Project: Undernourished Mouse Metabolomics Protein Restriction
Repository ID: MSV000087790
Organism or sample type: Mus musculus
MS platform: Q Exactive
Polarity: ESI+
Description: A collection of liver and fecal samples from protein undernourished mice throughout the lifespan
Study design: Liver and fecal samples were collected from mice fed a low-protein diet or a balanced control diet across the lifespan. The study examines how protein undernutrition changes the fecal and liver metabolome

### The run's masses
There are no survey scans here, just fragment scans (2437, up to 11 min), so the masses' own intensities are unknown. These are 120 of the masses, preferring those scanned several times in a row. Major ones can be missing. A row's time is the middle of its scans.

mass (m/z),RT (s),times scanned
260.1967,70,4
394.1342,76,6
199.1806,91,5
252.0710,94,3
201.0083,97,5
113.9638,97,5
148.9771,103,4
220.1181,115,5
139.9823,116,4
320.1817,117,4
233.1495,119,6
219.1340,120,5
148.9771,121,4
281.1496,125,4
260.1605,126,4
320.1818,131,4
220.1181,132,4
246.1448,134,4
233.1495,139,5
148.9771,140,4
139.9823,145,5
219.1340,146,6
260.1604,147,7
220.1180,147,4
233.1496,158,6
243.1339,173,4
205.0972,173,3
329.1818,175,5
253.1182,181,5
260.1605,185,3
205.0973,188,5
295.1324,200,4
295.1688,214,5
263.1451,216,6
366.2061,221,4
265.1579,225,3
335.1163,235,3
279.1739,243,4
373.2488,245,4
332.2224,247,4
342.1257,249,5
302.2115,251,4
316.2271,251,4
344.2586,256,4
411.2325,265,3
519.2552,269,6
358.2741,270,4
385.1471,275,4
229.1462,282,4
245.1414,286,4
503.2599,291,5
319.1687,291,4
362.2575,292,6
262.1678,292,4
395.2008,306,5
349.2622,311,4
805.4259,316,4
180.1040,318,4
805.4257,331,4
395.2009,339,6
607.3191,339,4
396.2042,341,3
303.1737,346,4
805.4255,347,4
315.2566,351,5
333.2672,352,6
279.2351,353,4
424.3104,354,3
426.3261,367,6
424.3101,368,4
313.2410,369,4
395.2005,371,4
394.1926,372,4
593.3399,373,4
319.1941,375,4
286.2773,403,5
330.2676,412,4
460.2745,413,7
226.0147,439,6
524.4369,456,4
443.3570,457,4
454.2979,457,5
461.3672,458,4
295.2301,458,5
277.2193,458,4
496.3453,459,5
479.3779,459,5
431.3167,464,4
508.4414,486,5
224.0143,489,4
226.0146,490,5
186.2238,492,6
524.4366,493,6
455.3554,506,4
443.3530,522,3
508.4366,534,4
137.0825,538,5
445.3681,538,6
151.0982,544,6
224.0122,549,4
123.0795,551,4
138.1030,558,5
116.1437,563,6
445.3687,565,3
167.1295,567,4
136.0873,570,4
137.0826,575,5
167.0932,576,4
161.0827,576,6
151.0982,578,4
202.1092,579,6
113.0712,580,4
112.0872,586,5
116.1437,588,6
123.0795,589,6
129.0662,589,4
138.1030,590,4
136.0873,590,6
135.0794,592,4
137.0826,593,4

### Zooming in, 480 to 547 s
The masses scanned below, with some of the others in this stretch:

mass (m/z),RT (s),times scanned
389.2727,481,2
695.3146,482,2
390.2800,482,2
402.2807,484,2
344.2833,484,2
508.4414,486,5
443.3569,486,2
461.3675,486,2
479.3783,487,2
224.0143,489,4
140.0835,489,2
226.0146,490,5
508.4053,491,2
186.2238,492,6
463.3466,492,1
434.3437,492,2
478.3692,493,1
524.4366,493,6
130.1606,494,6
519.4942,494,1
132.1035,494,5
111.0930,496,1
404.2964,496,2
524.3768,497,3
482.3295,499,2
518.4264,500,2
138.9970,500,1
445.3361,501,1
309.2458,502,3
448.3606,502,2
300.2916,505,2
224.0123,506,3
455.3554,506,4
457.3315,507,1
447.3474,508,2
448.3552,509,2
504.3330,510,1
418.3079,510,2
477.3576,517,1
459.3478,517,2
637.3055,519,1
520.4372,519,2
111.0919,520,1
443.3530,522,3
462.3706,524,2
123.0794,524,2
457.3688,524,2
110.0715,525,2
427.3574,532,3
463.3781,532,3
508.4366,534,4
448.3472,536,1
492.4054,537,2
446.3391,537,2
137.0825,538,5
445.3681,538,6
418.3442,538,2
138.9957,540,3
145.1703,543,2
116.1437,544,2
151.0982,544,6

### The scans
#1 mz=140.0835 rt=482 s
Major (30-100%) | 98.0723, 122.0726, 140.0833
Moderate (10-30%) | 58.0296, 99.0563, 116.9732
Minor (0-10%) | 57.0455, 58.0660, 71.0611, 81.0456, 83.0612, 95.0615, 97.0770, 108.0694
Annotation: Precursor loses H2O to 122.0726, C2H2O to 98.0723. By mass alone: 71.0611 C3H7N2+. No confident formula. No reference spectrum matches.

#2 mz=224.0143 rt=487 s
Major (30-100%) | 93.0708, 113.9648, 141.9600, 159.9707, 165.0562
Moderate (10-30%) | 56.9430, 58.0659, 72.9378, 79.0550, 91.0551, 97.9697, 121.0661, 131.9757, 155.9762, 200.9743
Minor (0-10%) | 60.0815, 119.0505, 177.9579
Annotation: No confident formula. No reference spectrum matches.

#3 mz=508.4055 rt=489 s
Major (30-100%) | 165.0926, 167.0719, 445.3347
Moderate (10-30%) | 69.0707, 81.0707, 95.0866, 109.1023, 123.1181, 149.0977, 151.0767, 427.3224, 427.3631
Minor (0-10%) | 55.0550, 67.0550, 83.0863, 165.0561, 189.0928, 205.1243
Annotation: By mass alone: 67.0550 C5H7+. No confident formula. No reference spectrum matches.

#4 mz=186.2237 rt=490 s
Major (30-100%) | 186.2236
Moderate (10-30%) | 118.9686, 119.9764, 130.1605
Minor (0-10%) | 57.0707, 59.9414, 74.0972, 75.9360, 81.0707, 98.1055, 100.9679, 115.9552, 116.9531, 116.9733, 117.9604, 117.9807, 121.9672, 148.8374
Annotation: Precursor loses C4H8 to 130.1605. By mass alone: 74.0972 C4H12N+. No confident formula. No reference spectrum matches.

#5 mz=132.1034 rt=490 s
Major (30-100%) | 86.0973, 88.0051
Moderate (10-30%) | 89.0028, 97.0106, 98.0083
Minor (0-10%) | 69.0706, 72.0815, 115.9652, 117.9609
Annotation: Precursor loses CH2O2 to 86.0973. By mass alone: 69.0706 C5H9+. No confident formula. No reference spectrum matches.

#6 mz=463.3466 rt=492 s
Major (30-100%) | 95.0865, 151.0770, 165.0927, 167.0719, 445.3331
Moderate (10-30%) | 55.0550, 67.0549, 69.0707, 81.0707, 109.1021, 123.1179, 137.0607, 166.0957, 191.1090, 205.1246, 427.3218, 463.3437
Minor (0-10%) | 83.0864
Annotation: By mass alone: 67.0549 C5H7+, 55.0550 C4H7+. No confident formula. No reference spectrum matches.

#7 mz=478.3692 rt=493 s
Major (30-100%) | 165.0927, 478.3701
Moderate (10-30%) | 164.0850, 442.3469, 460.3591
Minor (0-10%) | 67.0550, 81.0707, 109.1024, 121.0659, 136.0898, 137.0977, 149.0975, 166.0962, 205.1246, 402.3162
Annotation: Precursor loses H2O to 460.3591, 2 H2O to 442.3469. No confident formula. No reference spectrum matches.

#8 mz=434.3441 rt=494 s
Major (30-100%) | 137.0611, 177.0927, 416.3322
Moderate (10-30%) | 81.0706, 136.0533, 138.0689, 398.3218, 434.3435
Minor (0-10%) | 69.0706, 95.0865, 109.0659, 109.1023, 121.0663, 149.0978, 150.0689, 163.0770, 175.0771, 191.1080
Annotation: Precursor loses H2O to 416.3322, 2 H2O to 398.3218. By mass alone: 81.0706 C6H9+. No confident formula. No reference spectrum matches.

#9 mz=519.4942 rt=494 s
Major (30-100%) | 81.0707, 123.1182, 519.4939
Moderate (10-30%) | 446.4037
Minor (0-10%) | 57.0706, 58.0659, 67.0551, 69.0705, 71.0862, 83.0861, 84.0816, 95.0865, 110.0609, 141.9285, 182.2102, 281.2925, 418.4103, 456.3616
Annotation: By mass alone: 84.0816 C5H10N+, 83.0861 C6H11+, 71.0862 C5H11+, 69.0705 C5H9+, 58.0659 C3H8N+, 57.0706 C4H9+. Commonly read as 84.0816 (lysine or pipecolate immonium), though other structures fit. No confident formula. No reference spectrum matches.

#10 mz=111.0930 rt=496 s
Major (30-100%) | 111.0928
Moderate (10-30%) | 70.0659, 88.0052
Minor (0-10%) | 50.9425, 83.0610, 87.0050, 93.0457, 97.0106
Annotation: By mass alone: 83.0610 C4H7N2+, 70.0659 C4H8N+. Commonly read as 70.0659 (proline immonium), though other structures fit. No confident formula. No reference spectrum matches.

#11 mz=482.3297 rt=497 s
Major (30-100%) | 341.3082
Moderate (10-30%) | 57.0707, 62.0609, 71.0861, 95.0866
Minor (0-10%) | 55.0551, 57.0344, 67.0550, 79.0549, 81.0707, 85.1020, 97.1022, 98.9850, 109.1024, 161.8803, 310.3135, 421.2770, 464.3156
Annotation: Ion formula probably C27H48NO4S+. This spectrum alone may not be enough to confirm it. Confidence 0.68.
Possible structures for C27H47NO4S [M+H]+ (probability): CC(CCC(=O)NCCS(C)=O)C1CCC2C3C(O)CC4CC(O)CCC4(C)C3CCC12C: 0.14; CC(CCC(=O)NCCS(C)=O)C1CCC2C3CCC4CC(O)CCC4(C)C3CC(O)C12C: 0.09; CC(CCC(=O)NCCS(C)=O)C1CCC2C3CC(O)C4CC(O)CCC4(C)C3CCC12C (in silico): 0.03; none of these: 0.74
Peak formulas, by exact mass: 55.0551 = C4H7+; 57.0707 = C4H9+; 62.0609 = C2H8NO+; 67.0550 = C5H7+; 71.0861 = C5H11+; 79.0549 = C6H7+; 81.0707 = C6H9+; 85.1020 = C6H13+; 341.3082 = C24H39N+•; 421.2770 = C25H41O3S+ (loss of C2H7NO)

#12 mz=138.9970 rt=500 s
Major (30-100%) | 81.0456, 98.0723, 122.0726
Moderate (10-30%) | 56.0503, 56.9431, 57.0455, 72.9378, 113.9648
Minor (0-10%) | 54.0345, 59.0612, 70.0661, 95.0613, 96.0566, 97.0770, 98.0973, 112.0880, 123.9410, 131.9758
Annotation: No confident formula. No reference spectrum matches.

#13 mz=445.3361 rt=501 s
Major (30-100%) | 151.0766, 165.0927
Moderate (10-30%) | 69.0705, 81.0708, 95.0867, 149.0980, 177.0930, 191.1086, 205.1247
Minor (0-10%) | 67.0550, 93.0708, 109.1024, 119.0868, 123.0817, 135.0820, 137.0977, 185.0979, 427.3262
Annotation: By mass alone: 69.0705 C5H9+, 67.0550 C5H7+. No confident formula. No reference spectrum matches.

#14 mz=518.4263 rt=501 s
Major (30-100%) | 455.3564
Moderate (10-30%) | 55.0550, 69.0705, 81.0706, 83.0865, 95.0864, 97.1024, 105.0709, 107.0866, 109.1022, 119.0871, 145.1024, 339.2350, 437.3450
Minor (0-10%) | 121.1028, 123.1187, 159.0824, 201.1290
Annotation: By mass alone: 81.0706 C6H9+, 69.0705 C5H9+, 55.0550 C4H7+. No confident formula. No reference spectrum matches.

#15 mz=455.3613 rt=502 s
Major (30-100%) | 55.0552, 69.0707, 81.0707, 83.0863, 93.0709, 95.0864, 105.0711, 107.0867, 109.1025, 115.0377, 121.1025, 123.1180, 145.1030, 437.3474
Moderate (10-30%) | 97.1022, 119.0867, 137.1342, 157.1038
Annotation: By mass alone: 69.0707 C5H9+. No confident formula. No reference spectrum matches.

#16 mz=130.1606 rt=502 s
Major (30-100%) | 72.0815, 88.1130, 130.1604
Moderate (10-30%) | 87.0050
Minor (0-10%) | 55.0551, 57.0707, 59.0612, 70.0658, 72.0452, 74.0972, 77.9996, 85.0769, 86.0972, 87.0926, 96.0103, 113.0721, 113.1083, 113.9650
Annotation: Precursor loses C3H6 to 88.1130, C4H8 to 74.0972. By mass alone: 74.0972 C4H12N+, 72.0815 C4H10N+. No confident formula. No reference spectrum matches.

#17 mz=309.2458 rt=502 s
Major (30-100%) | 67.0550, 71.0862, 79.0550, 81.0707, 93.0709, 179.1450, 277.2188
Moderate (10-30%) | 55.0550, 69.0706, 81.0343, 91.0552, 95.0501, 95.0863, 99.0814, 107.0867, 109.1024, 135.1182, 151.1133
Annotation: Precursor loses CH4O to 277.2188. By mass alone: 79.0550 C6H7+, 71.0862 C5H11+, 69.0706 C5H9+, 67.0550 C5H7+. No confident formula. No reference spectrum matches.

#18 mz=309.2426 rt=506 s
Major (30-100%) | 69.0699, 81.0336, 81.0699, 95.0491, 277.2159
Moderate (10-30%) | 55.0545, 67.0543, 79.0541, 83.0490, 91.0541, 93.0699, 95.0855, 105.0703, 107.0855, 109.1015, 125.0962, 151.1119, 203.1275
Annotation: Tentatively the lipid FA 18:3;O methyl ester (C19H32O3, [M+H]+). Confidence 0.62.
Peak formulas, by exact mass: 55.0545 = C4H7+; 67.0543 = C5H7+; 69.0699 = C5H9+; 79.0541 = C6H7+; 81.0336 = C5H5O+; 81.0699 = C6H9+; 83.0490 = C5H7O+; 91.0541 = C7H7+; 93.0699 = C7H9+; 95.0491 = C6H7O+; 95.0855 = C7H11+; 105.0703 = C8H9+; 107.0855 = C8H11+; 109.1015 = C8H13+; 125.0962 = C8H13O+; 151.1119 = C10H15O+; 277.2159 = C18H29O2+ (loss of CH4O)

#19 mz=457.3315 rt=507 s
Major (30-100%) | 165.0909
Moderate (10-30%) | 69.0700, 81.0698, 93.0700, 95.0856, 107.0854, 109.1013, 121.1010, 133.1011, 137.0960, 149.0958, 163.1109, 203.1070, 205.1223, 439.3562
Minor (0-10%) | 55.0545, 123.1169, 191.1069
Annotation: Tentatively CC(=CCCC(C)=CCCC1(C)CCc2c(C)c(O)c(C)c(C)c2O1)CCC=C(CO)CO or a related isomer (C29H44O4, [M+H]+). Confidence 0.50. Class: Prenol lipids.
Possible structures for C29H44O4 [M+H]+ (probability): CC(=CCCC(C)=CCCC1(C)CCc2c(C)c(O)c(C)c(C)c2O1)CCC=C(CO)CO: 0.15; CC(=CCCC1(C)CCc2c(C)c(O)c(C)c(C)c2O1)CCC=C(C)CCCC(C)C(=O)O (in silico): 0.05; none of these: 0.80
Peak formulas, by exact mass: 55.0545 = C4H7+; 69.0700 = C5H9+; 81.0698 = C6H9+; 93.0700 = C7H9+; 95.0856 = C7H11+; 107.0854 = C8H11+; 109.1013 = C8H13+; 121.1010 = C9H13+; 123.1169 = C9H15+; 133.1011 = C10H13+; 137.0960 = C9H13O+; 149.0958 = C10H13O+; 163.1109 = C11H15O+; 165.0909 = C10H13O2+; 191.1069 = C12H15O2+; 203.1070 = C13H15O2+; 205.1223 = C13H17O2+

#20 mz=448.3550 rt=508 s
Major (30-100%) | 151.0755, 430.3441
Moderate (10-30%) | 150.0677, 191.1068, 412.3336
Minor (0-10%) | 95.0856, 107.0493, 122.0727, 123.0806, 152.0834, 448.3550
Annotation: Precursor loses H2O to 430.3441, 2 H2O to 412.3336. Tentative formulas, best first: C26H46N3O3+ 0.62. The first would be C26H45N3O3 as [M+H]+. If C26H46N3O3+: peaks explained: 430.3441 C26H44N3O2+, 412.3336 C26H42N3O+, 191.1068 C12H15O2+, 151.0755 C9H11O2+, 123.0806 C8H11O+, 95.0856 C7H11+. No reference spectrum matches.

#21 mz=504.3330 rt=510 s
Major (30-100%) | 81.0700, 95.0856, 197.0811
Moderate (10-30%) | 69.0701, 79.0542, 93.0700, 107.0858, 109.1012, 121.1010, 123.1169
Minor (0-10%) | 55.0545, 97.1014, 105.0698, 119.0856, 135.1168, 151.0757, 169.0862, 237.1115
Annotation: Ion C29H46NO6+, likely [M+NH4]+ of C29H42O6; structure open. Confidence 0.85.
Peak formulas, by exact mass: 55.0545 = C4H7+; 69.0701 = C5H9+; 79.0542 = C6H7+; 81.0700 = C6H9+; 93.0700 = C7H9+; 95.0856 = C7H11+; 97.1014 = C7H13+; 105.0698 = C8H9+; 107.0858 = C8H11+; 109.1012 = C8H13+; 119.0856 = C9H11+; 121.1010 = C9H13+; 123.1169 = C9H15+; 135.1168 = C10H15+; 151.0757 = C9H11O2+; 169.0862 = C9H13O3+; 197.0811 = C10H13O4+; 237.1115 = C13H17O4+

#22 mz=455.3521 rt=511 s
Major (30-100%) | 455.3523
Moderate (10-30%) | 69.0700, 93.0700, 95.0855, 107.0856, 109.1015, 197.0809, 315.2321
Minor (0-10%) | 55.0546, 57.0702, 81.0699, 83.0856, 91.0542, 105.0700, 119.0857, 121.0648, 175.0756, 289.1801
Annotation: The ion is C30H47O3+. Confidence 0.95.
Peak formulas, by exact mass: 55.0546 = C4H7+; 57.0702 = C4H9+; 69.0700 = C5H9+; 81.0699 = C6H9+; 83.0856 = C6H11+; 91.0542 = C7H7+; 93.0700 = C7H9+; 95.0855 = C7H11+; 105.0700 = C8H9+; 107.0856 = C8H11+; 109.1015 = C8H13+; 119.0857 = C9H11+; 121.0648 = C8H9O+; 175.0756 = C11H11O2+; 289.1801 = C18H25O3+; 315.2321 = C21H31O2+; 455.3523 = C30H47O3+ (precursor)

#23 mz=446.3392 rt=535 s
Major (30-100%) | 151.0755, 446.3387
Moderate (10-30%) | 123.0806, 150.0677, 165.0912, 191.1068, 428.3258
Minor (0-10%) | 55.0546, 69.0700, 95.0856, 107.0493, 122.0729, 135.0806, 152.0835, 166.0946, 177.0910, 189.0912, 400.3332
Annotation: By mass alone: 123.0806 C8H11O+, 95.0856 C7H11+, 69.0700 C5H9+. Tentative formulas, best first: C24H49NO4P+ 0.50; C26H44N3O3+ 0.49. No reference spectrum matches.

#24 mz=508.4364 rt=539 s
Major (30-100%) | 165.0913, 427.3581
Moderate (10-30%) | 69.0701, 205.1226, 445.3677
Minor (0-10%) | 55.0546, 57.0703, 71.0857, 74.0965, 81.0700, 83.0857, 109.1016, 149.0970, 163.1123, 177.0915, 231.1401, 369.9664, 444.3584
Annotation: Ion C31H58NO4+, likely [M+NH4]+ of C31H54O4; structure open. Confidence 0.86.
Peak formulas, by exact mass: 55.0546 = C4H7+; 57.0703 = C4H9+; 69.0701 = C5H9+; 71.0857 = C5H11+; 81.0700 = C6H9+; 83.0857 = C6H11+; 165.0913 = C10H13O2+; 177.0915 = C11H13O2+; 205.1226 = C13H17O2+; 427.3581 = C29H47O2+; 445.3677 = C29H49O3+

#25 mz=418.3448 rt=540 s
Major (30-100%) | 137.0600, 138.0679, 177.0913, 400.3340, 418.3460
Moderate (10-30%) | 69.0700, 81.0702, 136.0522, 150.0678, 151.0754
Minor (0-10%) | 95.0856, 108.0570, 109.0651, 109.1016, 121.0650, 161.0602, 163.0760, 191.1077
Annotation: Precursor loses H2O to 400.3340. By mass alone: 121.0650 C8H9O+, 109.1016 C8H13+, 109.0651 C7H9O+, 95.0856 C7H11+, 81.0702 C6H9+, 69.0700 C5H9+. Tentative formulas, best first: C24H49ClNO2+ 0.16. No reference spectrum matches.

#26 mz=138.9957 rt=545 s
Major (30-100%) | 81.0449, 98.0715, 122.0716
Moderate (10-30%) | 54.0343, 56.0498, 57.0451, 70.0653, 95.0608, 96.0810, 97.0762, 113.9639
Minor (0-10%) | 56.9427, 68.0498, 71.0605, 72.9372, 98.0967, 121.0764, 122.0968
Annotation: Likely iron adduct ion: FeC4H7N2+. A better scan would help confirm this. Confidence 0.88.

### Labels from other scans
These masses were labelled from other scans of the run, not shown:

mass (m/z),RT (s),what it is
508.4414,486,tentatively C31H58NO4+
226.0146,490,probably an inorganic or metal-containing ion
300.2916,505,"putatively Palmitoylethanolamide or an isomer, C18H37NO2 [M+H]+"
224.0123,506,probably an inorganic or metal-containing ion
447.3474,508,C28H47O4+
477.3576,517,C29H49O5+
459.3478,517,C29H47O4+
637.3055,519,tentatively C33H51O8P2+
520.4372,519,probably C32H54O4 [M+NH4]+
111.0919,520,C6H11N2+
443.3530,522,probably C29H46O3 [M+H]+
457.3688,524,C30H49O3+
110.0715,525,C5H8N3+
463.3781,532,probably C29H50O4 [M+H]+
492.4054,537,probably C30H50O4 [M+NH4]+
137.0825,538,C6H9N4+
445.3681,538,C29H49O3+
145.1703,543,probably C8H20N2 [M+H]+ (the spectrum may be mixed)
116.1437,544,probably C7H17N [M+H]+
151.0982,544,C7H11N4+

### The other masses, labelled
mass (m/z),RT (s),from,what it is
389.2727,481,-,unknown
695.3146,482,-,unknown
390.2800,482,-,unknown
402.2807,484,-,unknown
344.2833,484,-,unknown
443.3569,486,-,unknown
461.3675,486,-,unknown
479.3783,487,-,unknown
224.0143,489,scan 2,unknown
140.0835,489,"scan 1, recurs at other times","unknown (perhaps background, or a peak's tail)"
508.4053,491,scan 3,unknown
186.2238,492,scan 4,unknown
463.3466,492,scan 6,unknown
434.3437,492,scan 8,unknown
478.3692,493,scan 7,unknown
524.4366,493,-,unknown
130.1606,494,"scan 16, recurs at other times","unknown (perhaps background, or a peak's tail)"
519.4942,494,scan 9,unknown
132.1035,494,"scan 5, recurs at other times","unknown (perhaps background, or a peak's tail)"
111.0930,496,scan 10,unknown
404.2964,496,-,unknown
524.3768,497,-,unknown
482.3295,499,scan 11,tentatively C27H48NO4S+
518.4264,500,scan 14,unknown
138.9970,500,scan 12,unknown
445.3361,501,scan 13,unknown
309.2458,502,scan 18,"tentatively FA 18:3;O methyl ester, C19H32O3 [M+H]+"
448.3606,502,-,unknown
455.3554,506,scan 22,C30H47O3+
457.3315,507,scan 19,"tentatively CC(=CCCC(C)=CCCC1(C)CCc2c(C)c(O)c(C)c(C)c2O1)CCC=C(CO)CO or an isomer, C29H44O4 [M+H]+"
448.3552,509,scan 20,unknown
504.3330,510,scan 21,probably C29H42O6 [M+NH4]+
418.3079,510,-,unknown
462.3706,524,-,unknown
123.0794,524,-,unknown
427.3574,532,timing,probably [M+H-2H2O]+ of the molecule that gives 463.3781 (C29H50O4)
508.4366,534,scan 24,probably C31H54O4 [M+NH4]+
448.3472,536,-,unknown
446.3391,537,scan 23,unknown
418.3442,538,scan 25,unknown
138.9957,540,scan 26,probably an iron adduct ion

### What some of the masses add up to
- At 532 s, 2 masses probably come from one molecule, C29H50O4: 463.3781 [M+H]+ and 427.3574 [M+H-2H2O]+.